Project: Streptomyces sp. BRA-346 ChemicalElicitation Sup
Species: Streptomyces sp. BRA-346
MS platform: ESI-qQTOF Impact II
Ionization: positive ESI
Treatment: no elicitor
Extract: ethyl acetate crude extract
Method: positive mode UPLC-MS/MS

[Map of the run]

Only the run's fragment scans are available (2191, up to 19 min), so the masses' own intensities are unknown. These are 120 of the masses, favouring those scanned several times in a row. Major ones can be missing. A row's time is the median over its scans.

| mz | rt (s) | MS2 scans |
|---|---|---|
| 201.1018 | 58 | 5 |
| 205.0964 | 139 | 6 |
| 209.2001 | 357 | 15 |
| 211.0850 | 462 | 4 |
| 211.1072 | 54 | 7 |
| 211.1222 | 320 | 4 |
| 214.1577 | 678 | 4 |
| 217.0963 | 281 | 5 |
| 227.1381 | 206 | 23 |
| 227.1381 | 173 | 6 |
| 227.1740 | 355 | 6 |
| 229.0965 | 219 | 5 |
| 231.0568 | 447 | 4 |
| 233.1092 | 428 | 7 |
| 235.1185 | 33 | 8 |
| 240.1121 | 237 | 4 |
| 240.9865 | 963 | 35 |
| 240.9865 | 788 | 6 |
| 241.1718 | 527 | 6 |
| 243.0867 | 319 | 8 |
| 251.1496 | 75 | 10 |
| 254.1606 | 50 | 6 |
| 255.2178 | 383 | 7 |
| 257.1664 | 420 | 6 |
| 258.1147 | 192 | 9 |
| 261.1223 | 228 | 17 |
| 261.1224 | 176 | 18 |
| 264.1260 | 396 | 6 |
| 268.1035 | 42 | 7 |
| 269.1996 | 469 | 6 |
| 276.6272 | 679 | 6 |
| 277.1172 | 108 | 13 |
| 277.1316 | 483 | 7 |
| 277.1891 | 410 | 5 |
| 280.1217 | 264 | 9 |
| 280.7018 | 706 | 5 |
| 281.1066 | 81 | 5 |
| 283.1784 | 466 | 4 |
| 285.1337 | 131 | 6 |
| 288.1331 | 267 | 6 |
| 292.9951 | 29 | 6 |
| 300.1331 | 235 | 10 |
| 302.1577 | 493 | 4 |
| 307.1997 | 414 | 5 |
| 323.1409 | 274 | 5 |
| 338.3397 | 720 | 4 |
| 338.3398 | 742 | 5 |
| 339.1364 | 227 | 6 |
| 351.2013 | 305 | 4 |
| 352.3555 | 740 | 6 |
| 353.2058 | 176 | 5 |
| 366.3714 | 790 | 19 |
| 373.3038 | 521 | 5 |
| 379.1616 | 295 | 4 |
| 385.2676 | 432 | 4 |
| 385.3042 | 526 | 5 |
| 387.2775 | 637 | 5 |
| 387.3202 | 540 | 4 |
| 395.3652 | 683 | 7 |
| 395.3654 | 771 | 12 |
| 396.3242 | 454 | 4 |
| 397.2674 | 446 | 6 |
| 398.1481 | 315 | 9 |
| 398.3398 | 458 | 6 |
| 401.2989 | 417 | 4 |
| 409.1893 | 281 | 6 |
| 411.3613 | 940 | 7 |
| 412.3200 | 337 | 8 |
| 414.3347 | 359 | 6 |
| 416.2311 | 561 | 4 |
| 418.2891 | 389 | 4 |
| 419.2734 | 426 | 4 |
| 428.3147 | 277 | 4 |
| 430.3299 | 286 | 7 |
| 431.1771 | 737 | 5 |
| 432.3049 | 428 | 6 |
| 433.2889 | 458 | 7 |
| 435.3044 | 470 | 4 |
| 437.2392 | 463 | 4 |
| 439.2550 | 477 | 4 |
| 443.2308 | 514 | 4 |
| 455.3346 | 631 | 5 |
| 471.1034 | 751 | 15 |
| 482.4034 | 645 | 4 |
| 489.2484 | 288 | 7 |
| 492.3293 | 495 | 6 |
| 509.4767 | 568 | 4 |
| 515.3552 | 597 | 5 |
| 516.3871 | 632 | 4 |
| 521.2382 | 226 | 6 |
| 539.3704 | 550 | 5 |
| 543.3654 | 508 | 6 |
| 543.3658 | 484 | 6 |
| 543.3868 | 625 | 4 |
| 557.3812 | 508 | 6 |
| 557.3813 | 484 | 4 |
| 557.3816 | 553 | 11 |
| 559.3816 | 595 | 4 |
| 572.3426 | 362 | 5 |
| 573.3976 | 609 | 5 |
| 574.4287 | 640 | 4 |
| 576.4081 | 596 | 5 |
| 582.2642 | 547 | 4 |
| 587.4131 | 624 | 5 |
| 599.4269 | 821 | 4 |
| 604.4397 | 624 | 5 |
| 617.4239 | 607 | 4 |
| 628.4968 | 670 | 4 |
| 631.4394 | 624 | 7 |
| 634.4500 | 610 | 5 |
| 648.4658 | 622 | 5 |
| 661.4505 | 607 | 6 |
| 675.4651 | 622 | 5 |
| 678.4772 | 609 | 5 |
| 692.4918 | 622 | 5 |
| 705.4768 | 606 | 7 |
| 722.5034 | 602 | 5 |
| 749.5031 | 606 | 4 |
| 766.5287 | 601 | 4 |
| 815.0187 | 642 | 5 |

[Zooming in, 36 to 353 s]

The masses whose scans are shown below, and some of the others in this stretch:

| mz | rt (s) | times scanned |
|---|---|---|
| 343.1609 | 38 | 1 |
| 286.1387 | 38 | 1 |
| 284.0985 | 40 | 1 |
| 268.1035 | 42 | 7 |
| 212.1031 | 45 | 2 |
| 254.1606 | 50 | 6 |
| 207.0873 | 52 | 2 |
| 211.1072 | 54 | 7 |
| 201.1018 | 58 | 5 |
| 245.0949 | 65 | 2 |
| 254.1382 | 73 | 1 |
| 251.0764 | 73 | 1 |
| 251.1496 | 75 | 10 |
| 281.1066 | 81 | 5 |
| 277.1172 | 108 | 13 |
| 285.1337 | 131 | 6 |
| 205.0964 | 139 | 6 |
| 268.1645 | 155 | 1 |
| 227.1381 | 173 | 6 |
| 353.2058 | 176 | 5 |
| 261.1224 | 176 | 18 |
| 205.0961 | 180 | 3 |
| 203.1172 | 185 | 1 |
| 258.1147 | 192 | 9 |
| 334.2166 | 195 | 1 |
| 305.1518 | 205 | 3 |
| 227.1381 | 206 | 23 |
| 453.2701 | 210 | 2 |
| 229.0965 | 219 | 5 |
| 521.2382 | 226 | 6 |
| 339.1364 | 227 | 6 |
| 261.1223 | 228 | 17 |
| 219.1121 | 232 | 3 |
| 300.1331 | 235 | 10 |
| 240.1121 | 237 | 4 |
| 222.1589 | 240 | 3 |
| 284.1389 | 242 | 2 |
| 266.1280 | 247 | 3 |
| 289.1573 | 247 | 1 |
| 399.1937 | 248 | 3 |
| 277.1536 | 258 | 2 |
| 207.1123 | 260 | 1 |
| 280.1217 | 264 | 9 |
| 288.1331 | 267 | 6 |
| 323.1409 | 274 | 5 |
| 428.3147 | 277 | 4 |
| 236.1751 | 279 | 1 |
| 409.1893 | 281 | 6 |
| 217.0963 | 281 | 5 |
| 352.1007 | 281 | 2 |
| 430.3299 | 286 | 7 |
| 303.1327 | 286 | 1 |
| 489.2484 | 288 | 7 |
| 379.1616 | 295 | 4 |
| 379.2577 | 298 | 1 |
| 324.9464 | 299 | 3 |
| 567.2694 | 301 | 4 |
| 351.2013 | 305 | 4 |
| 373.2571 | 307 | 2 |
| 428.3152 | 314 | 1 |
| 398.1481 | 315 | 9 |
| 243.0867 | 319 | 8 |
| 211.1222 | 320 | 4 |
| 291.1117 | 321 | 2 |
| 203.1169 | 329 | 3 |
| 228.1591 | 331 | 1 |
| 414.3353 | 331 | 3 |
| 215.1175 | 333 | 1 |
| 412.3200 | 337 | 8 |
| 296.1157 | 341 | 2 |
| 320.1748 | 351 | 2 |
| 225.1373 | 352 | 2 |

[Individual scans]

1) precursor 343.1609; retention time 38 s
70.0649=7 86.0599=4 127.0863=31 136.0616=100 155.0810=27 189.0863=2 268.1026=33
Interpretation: Low-mass fragments fit 127.0863 C6H11N2O+, 70.0649 C4H8N+.

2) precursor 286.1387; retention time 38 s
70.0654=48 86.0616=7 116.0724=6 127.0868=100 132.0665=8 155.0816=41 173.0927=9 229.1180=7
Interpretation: Likely Glycyl-prolyl-hydroxyproline, NCC(=O)N1CCCC1C(=O)N1CC(O)CC1C(=O)O or a close isomer (C12H19N3O5, [M+H]+). Confidence 0.78. Likely class: Carboxylic acids and derivatives.
Annotated peaks:
- 229.1180 = C10H17N2O4+ (C2H3NO lost)
- 155.0816 = C7H11N2O2+
- 127.0868 = C6H11N2O+
- 70.0654 = C4H8N+

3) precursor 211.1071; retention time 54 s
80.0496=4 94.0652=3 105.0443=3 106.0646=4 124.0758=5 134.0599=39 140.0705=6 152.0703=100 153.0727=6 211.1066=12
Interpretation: Tentatively CC(=O)NCc1c(CO)cnc(C)c1O (C10H14N2O3, [M+H]+). Confidence 0.64.
Annotated peaks:
- 211.1066 = C10H15N2O3+ precursor
- 152.0703 = C8H10NO2+ (C2H5NO lost)
- 140.0705 = C7H10NO2+ (C3H5NO lost)
- 134.0599 = C8H8NO+ (C2H7NO2 lost)
- 124.0758 = C7H10NO+ (C3H5NO2 lost)
- 106.0646 = C7H8N+
- 80.0496 = C5H6N+
Chance of each structure for C10H14N2O3 [M+H]+:
- CC(=O)NCc1c(CO)cnc(C)c1O, p=64%
- CC(=O)NCc1c(C)cc(C)n(O)c1=O, p=4%
- CC(=O)OCc1cnc(C)c(O)c1CN, p=4%
- other, p=28%

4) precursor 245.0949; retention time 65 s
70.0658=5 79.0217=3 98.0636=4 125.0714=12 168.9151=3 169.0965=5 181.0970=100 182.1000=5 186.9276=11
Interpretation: [M+H]+ of C10H16N2O3S; a weak lead is Cyclo(L-Pro-OMet), C[S+]([O-])CCC1NC(=O)C2CCCN2C1=O or something close to it. Confidence 0.63. Likely class: Carboxylic acids and derivatives.
Annotated peaks:
- 181.0970 = C9H13N2O2+ (CH4OS lost)
- 169.0965 = C8H13N2O2+ (C2H4OS lost)

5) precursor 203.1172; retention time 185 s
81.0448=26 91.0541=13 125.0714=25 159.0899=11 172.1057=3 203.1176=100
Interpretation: Best ion formula, uncertain: C12H15N2O+. The call may need more than this one scan. Confidence 0.66.
Annotated peaks:
- 203.1176 = C12H15N2O+ precursor
- 91.0541 = C7H7+
- 81.0448 = C4H5N2+

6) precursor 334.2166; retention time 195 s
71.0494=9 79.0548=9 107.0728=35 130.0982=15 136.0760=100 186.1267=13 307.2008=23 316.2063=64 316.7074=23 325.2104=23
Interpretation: Mass differences fit H2O to 316.2063. Ranked ion formulas (unconfirmed): C23H28NO+, score 0.81. If right, neutral C23H27NO, [M+H]+. If C23H28NO+: assigned product ions: 316.2063 C23H26N+, 186.1267 C13H16N+, 136.0760 C8H10NO+, 79.0548 C6H7+, 71.0494 C4H7O+.

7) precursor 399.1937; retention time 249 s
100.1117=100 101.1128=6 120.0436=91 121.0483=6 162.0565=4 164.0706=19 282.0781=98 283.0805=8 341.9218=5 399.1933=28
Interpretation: Low-mass fragments fit 100.1117 C6H14N+. Ranked ion formulas (unconfirmed): C19H31N2O5S+, score 0.09.

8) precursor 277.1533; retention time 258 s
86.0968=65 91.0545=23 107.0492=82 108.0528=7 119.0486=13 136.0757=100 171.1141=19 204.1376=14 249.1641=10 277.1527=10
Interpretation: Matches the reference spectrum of Cyclo(Tyr-Leu). Formula C15H20N2O3, ion [M+H]+, structure CC(C)CC1NC(=O)C(Cc2ccc(O)cc2)NC1=O. Stereochemistry is not determined.
Annotated peaks:
- 277.1527 = C15H21N2O3+ precursor
- 204.1376 = C13H18NO+ (C2H3NO2 lost)
- 136.0757 = C8H10NO+
- 119.0486 = C8H7O+
- 107.0492 = C7H7O+
- 91.0545 = C7H7+
- 86.0968 = C5H12N+

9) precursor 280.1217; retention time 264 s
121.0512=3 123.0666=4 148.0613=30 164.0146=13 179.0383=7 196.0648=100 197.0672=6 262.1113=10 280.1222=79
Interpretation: Likely formula C12H17N5OS ([M+H]+, ion C12H18N5OS+). Confidence 0.99.
Annotated peaks:
- 280.1222 = C12H18N5OS+ precursor
- 262.1113 = C12H16N5S+ (H2O lost)
- 196.0648 = C7H10N5S+ (C5H8O lost)
- 179.0383 = C7H7N4S+
- 164.0146 = C6H4N4S+•
- 148.0613 = C6H6N5+

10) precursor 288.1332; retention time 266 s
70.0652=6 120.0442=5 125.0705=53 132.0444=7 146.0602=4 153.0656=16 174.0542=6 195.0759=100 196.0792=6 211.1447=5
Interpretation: The ion is C15H18N3O3+. Confidence 1.00.
Annotated peaks:
- 195.0759 = C9H11N2O3+ (C6H7N lost)
- 174.0542 = C10H8NO2+
- 153.0656 = C7H9N2O2+
- 132.0444 = C8H6NO+
- 125.0705 = C6H9N2O+
- 120.0442 = C7H6NO+
- 70.0652 = C4H8N+

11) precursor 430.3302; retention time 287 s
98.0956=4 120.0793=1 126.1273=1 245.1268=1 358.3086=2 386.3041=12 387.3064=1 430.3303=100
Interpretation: The ion is C27H44NO3+. Confidence 0.98.
Annotated peaks:
- 430.3303 = C27H44NO3+ precursor
- 386.3041 = C25H40NO2+ (C2H4O lost)
- 358.3086 = C24H40NO+ (C3H4O2 lost)
- 126.1273 = C8H16N+
- 120.0793 = C8H10N+
- 98.0956 = C6H12N+

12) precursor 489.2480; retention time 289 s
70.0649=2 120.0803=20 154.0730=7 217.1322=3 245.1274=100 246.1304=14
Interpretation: The ion is C28H33N4O4+. Confidence 1.00.
Annotated peaks:
- 245.1274 = C14H17N2O2+
- 120.0803 = C8H10N+

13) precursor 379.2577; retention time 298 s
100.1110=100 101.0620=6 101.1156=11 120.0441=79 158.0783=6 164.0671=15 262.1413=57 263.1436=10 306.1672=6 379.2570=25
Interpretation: Ranked ion formulas (unconfirmed): C21H35N2O4+, score 0.79. If right, neutral C21H34N2O4, [M+H]+. If C21H35N2O4+: fragments: 306.1672 C17H24NO4+, 262.1413 C15H20NO3+, 120.0441 C7H6NO+, 100.1110 C6H14N+.

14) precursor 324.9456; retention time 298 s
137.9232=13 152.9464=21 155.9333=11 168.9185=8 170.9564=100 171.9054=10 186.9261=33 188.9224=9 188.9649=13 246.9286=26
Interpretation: Reads as inorganic or metal-containing ion. Confidence 0.80.

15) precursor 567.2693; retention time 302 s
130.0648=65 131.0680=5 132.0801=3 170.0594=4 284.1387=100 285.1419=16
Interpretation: The ion is C32H35N6O4+. Confidence 1.00.
Annotated peaks:
- 284.1387 = C16H18N3O2+
- 130.0648 = C9H8N+

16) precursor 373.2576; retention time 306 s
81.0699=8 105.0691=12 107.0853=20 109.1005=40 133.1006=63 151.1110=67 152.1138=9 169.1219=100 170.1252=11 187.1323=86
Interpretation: The ion is C20H37O6+. Confidence 0.99.
Annotated peaks:
- 187.1323 = C10H19O3+
- 169.1219 = C10H17O2+
- 151.1110 = C10H15O+
- 133.1006 = C10H13+
- 109.1005 = C8H13+
- 107.0853 = C8H11+
- 105.0691 = C8H9+
- 81.0699 = C6H9+

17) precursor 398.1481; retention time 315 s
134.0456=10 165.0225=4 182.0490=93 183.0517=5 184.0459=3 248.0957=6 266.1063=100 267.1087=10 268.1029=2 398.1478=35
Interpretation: Tentatively 2-Methylthioribosyl-trans-zeatin, CSc1nc(NCC=C(C)CO)c2ncn(C3OC(CO)C(O)C3O)c2n1 (C16H23N5O5S, [M+H]+). Confidence 0.70.
Annotated peaks:
- 398.1478 = C16H24N5O5S+ precursor
- 266.1063 = C11H16N5OS+
- 248.0957 = C11H14N5S+
- 182.0490 = C6H8N5S+
- 134.0456 = C5H4N5+
Chance of each structure for C16H23N5O5S [M+H]+:
- 2-Methylthioribosyl-trans-zeatin, CSc1nc(NCC=C(C)CO)c2ncn(C3OC(CO)C(O)C3O)c2n1, p=70%
- other, p=30%

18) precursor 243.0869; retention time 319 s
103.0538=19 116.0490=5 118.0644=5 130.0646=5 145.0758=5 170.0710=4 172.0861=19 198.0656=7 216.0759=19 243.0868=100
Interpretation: C12H10N4O2, seen as [M+H]+. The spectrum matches lumichrome, Cc1cc2nc3[nH]c(=O)[nH]c(=O)c3nc2cc1C (MSI level 2). Regioisomers cannot be ruled out by MS2.
Annotated peaks:
- 243.0868 = C12H11N4O2+ precursor
- 216.0759 = C11H10N3O2+ (HCN lost)
- 198.0656 = C11H8N3O+ (CH3NO lost)
- 172.0861 = C10H10N3+ (C2HNO2 lost)
- 170.0710 = C10H8N3+ (C2H3NO2 lost)
- 145.0758 = C9H9N2+ (C3H2N2O2 lost)
- 130.0646 = C9H8N+
- 118.0644 = C8H8N+
- 116.0490 = C8H6N+
- 103.0538 = C8H7+

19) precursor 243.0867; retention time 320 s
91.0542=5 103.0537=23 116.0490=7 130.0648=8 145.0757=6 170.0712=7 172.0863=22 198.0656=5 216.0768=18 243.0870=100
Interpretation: Neutral formula C12H10N4O2 ([M+H]+); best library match lumichrome, SMILES Cc1cc2nc3[nH]c(=O)[nH]c(=O)c3nc2cc1C. No standard was run, so an isomer is possible.
Annotated peaks:
- 243.0870 = C12H11N4O2+ precursor
- 216.0768 = C11H10N3O2+ (HCN lost)
- 198.0656 = C11H8N3O+ (CH3NO lost)
- 172.0863 = C10H10N3+ (C2HNO2 lost)
- 170.0712 = C10H8N3+ (C2H3NO2 lost)
- 145.0757 = C9H9N2+ (C3H2N2O2 lost)
- 130.0648 = C9H8N+
- 116.0490 = C8H6N+
- 103.0537 = C8H7+
- 91.0542 = C7H7+

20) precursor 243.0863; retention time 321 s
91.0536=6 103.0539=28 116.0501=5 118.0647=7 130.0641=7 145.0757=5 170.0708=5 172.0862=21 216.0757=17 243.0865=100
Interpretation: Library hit: lumichrome; C12H10N4O2; [M+H]+; c12nc3cc(C)c(C)cc3nc1[nH]c(=O)[nH]c2=O. Regioisomers cannot be ruled out by MS2.
Annotated peaks:
- 243.0865 = C12H11N4O2+ precursor
- 216.0757 = C11H10N3O2+ (HCN lost)
- 172.0862 = C10H10N3+ (C2HNO2 lost)
- 170.0708 = C10H8N3+ (C2H3NO2 lost)
- 145.0757 = C9H9N2+ (C3H2N2O2 lost)
- 130.0641 = C9H8N+
- 118.0647 = C8H8N+
- 103.0539 = C8H7+
- 91.0536 = C7H7+

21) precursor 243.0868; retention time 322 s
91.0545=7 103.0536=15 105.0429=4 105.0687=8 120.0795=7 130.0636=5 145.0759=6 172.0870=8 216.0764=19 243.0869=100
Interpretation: Level 3: C12H10N4O2 | [M+H]+ | lumichrome or isomer | Cc1cc2nc3[nH]c(=O)[nH]c(=O)c3nc2cc1C.
Annotated peaks:
- 243.0869 = C12H11N4O2+ precursor
- 216.0764 = C11H10N3O2+ (HCN lost)
- 172.0870 = C10H10N3+ (C2HNO2 lost)
- 145.0759 = C9H9N2+ (C3H2N2O2 lost)
- 130.0636 = C9H8N+
- 103.0536 = C8H7+
- 91.0545 = C7H7+

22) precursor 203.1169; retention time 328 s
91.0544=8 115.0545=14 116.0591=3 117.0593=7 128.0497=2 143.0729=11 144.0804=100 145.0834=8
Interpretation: Putatively N-Acetyltryptamine (C12H14N2O, [M+H]+): CC(=O)NCCc1c[nH]c2ccccc12.
Annotated peaks:
- 144.0804 = C10H10N+ (C2H5NO lost)
- 143.0729 = C10H9N+•
- 128.0497 = C9H6N+ (C3H9NO lost)
- 115.0545 = C9H7+ (C3H8N2O lost)
- 91.0544 = C7H7+

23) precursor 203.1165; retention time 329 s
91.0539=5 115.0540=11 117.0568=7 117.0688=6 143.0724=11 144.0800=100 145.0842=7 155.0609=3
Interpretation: C12H14N2O, seen as [M+H]+. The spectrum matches N-Acetyltryptamine, CC(=O)NCCc1c[nH]c2ccccc12 (MSI level 2).
Annotated peaks:
- 144.0800 = C10H10N+ (C2H5NO lost)
- 143.0724 = C10H9N+•
- 117.0688 = C9H9+ (C3H6N2O lost)
- 115.0540 = C9H7+ (C3H8N2O lost)
- 91.0539 = C7H7+

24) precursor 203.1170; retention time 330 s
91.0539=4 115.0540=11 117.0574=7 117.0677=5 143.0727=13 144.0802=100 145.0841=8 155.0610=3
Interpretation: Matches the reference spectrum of N-Acetyltryptamine. Formula C12H14N2O, ion [M+H]+, structure c1(CCNC(C)=O)c[nH]c2ccccc12.
Annotated peaks:
- 144.0802 = C10H10N+ (C2H5NO lost)
- 143.0727 = C10H9N+•
- 115.0540 = C9H7+ (C3H8N2O lost)
- 91.0539 = C7H7+

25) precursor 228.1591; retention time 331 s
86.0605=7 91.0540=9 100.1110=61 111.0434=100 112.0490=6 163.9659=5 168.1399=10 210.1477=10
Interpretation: Likely formula C12H21NO3 ([M+H]+, ion C12H22NO3+). Confidence 0.72.
Annotated peaks:
- 210.1477 = C12H20NO2+ (H2O lost)
- 111.0434 = C6H7O2+
- 100.1110 = C6H14N+
- 91.0540 = C7H7+
- 86.0605 = C4H8NO+
Chance of each structure for C12H21NO3 [M+H]+:
- C=CCCCCNC(=O)CCCCC(=O)O (in silico), p=9%
- 6-(cyclohexylamino)-6-oxohexanoic acid, O=C(O)CCCCC(=O)NC1CCCCC1, p=6%
- other, p=85%

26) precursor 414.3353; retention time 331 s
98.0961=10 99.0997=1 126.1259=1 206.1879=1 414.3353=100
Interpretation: The ion is C27H44NO2+. Confidence 0.94. Likely class: Steroids and steroid derivatives.
Annotated peaks:
- 414.3353 = C27H44NO2+ precursor
- 98.0961 = C6H12N+
Chance of each structure for C27H43NO2 [M+H]+:
- Veralkamine, CC1CCC(C(C)C2(C)C3=CCC4C(CC=C5CC(O)CCC54C)C3CC2O)NC1, p=43%
- Ziebeimine, CC1CCC2C(C)C3=C(CN2C1)C1CC2C(CC(O)C4CC(O)CCC42C)C1CC3, p=20%
- CC1CCC2C(C)C3C(CC4C5CC=C6CC(O)CCC6(C)C5CCC43C)ON2C1, p=3%
- other, p=34%

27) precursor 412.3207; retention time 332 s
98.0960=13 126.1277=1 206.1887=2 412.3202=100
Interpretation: The ion is C27H42NO2+. Confidence 1.00.
Annotated peaks:
- 412.3202 = C27H42NO2+ precursor
- 206.1887 = C14H24N+
- 126.1277 = C8H16N+
- 98.0960 = C6H12N+

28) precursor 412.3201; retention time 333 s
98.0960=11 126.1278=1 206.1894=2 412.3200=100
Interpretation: The ion is C27H42NO2+. Confidence 1.00.
Annotated peaks:
- 412.3200 = C27H42NO2+ precursor
- 206.1894 = C14H24N+
- 126.1278 = C8H16N+
- 98.0960 = C6H12N+

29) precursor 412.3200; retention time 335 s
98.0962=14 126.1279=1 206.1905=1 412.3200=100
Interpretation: The ion is C27H42NO2+. Confidence 1.00.
Annotated peaks:
- 412.3200 = C27H42NO2+ precursor
- 206.1905 = C14H24N+
- 126.1279 = C8H16N+
- 98.0962 = C6H12N+

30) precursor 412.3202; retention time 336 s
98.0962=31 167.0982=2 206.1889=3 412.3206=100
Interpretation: The ion is C27H42NO2+. Confidence 1.00.
Annotated peaks:
- 412.3206 = C27H42NO2+ precursor
- 206.1889 = C14H24N+
- 98.0962 = C6H12N+

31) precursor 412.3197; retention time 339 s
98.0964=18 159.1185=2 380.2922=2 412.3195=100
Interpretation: The ion is C27H42NO2+. Confidence 0.97.
Annotated peaks:
- 412.3195 = C27H42NO2+ precursor
- 380.2922 = C26H38NO+ (CH4O lost)
- 98.0964 = C6H12N+

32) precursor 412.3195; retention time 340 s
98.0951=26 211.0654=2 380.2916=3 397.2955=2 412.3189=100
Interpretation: The ion is C27H42NO2+. Confidence 0.99.
Annotated peaks:
- 412.3189 = C27H42NO2+ precursor
- 380.2916 = C26H38NO+ (CH4O lost)
- 98.0951 = C6H12N+

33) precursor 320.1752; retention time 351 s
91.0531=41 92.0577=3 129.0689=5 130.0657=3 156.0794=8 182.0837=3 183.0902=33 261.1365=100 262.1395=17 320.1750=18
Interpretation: Likely formula C20H21N3O ([M+H]+, ion C20H22N3O+). Confidence 0.98.
Annotated peaks:
- 320.1750 = C20H22N3O+ precursor
- 261.1365 = C18H17N2+ (C2H5NO lost)
- 183.0902 = C12H11N2+
- 156.0794 = C11H10N+
- 129.0689 = C10H9+
- 91.0531 = C7H7+
Chance of each structure for C20H21N3O [M+H]+:
- CC(=O)NC(Cc1ccccc1)c1ncc(Cc2ccccc2)[nH]1 (in silico), p=17%
- other, p=83%

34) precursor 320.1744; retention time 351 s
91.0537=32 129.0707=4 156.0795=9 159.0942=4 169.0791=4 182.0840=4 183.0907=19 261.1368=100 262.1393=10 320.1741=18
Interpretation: Likely formula C20H21N3O ([M+H]+, ion C20H22N3O+). Confidence 0.98.
Annotated peaks:
- 320.1741 = C20H22N3O+ precursor
- 261.1368 = C18H17N2+ (C2H5NO lost)
- 183.0907 = C12H11N2+
- 156.0795 = C11H10N+
- 91.0537 = C7H7+
Chance of each structure for C20H21N3O [M+H]+:
- CC(=O)NC(Cc1ccccc1)c1ncc(Cc2ccccc2)[nH]1 (in silico), p=17%
- other, p=83%

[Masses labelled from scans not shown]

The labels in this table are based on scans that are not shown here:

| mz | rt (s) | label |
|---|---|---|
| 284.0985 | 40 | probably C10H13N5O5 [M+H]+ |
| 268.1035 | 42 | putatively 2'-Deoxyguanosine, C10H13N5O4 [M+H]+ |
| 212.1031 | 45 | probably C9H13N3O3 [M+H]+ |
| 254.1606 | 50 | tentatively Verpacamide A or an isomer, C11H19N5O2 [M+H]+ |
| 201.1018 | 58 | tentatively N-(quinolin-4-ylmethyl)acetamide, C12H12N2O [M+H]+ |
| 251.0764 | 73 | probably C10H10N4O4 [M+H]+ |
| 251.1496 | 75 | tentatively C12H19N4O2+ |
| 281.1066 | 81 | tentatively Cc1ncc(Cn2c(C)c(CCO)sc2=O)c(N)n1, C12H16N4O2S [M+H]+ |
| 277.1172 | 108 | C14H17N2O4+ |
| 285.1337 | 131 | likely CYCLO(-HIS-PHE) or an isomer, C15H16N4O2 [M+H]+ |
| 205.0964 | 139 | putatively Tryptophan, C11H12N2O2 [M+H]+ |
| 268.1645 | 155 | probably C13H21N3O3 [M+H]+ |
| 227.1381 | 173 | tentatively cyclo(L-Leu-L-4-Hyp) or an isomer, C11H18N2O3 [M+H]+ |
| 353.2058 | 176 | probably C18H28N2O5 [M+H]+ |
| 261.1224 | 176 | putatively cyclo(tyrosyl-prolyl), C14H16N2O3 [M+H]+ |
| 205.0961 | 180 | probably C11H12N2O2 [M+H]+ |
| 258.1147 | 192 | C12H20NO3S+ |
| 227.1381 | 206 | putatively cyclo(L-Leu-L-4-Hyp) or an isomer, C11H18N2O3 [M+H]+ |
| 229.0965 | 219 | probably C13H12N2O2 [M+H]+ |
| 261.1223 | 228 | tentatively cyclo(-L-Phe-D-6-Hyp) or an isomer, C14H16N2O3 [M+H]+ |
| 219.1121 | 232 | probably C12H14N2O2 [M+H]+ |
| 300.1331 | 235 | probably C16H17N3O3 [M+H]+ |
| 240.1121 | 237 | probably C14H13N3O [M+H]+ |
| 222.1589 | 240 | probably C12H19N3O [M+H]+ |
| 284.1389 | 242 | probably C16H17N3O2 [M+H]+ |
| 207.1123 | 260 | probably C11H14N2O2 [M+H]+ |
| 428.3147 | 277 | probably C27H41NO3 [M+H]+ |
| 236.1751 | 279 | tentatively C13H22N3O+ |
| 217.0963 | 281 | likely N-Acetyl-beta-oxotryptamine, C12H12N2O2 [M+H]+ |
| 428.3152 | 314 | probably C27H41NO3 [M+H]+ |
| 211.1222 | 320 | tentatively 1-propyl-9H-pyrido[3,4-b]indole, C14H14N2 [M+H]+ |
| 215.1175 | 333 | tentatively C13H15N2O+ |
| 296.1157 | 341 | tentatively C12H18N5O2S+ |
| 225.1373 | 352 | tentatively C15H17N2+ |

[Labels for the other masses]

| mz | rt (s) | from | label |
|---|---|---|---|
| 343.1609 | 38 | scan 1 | unknown |
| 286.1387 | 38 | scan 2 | likely Glycyl-prolyl-hydroxyproline or an isomer, C12H19N3O5 [M+H]+ |
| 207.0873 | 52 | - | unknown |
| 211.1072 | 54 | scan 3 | tentatively CC(=O)NCc1c(CO)cnc(C)c1O, C10H14N2O3 [M+H]+ |
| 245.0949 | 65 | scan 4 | tentatively Cyclo(L-Pro-OMet) or an isomer, C10H16N2O3S [M+H]+ |
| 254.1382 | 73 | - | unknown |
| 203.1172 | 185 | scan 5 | tentatively C12H15N2O+ |
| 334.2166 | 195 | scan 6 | unknown |
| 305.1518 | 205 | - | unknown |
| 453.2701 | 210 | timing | probably [2M+H]+ of the molecule that gives 227.1381 (putatively cyclo(L-Leu-L-4-Hyp) or an isomer) |
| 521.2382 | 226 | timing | probably [2M+H]+ of the molecule that gives 261.1223 (tentatively cyclo(-L-Phe-D-6-Hyp) or an isomer) |
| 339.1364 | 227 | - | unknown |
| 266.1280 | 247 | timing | probably [M+H-H2O]+ of the molecule that gives 284.1389 (C16H17N3O2) |
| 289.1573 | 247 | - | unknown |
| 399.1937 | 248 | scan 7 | unknown |
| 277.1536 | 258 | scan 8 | putatively Cyclo(Tyr-Leu) or an isomer, C15H20N2O3 [M+H]+ |
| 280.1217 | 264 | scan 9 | probably C12H17N5OS [M+H]+ |
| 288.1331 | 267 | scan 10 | C15H18N3O3+ |
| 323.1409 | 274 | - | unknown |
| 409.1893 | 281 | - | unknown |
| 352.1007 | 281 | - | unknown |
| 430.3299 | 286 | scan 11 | C27H44NO3+ |
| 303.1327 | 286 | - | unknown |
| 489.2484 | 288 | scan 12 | C28H33N4O4+ |
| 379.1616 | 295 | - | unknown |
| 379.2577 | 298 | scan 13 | unknown |
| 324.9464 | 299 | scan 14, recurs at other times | probably an inorganic or metal-containing ion (perhaps background, or a peak's tail) |
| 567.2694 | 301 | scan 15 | C32H35N6O4+ |
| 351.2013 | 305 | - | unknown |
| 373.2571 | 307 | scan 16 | C20H37O6+ |
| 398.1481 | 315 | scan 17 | tentatively 2-Methylthioribosyl-trans-zeatin, C16H23N5O5S [M+H]+ |
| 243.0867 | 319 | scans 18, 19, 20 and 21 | putatively lumichrome, C12H10N4O2 [M+H]+ |
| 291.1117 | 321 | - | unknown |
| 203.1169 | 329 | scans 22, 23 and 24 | putatively N-Acetyltryptamine, C12H14N2O [M+H]+ |
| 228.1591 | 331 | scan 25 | probably C12H21NO3 [M+H]+ |
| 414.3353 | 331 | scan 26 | C27H44NO2+ |
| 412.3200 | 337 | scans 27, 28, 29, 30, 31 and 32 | C27H42NO2+ |
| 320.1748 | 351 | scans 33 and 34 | probably C20H21N3O [M+H]+ |

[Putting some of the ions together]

- At 206 s, 2 masses probably come from one molecule, putatively cyclo(L-Leu-L-4-Hyp) or an isomer (C11H18N2O3): 227.1381 [M+H]+ and 453.2701 [2M+H]+.
- At 228 s, 2 masses probably come from one molecule, tentatively cyclo(-L-Phe-D-6-Hyp) or an isomer (C14H16N2O3): 261.1223 [M+H]+ and 521.2382 [2M+H]+.
- At 242 s, 2 masses probably come from one molecule, C16H17N3O2: 284.1389 [M+H]+ and 266.1280 [M+H-H2O]+.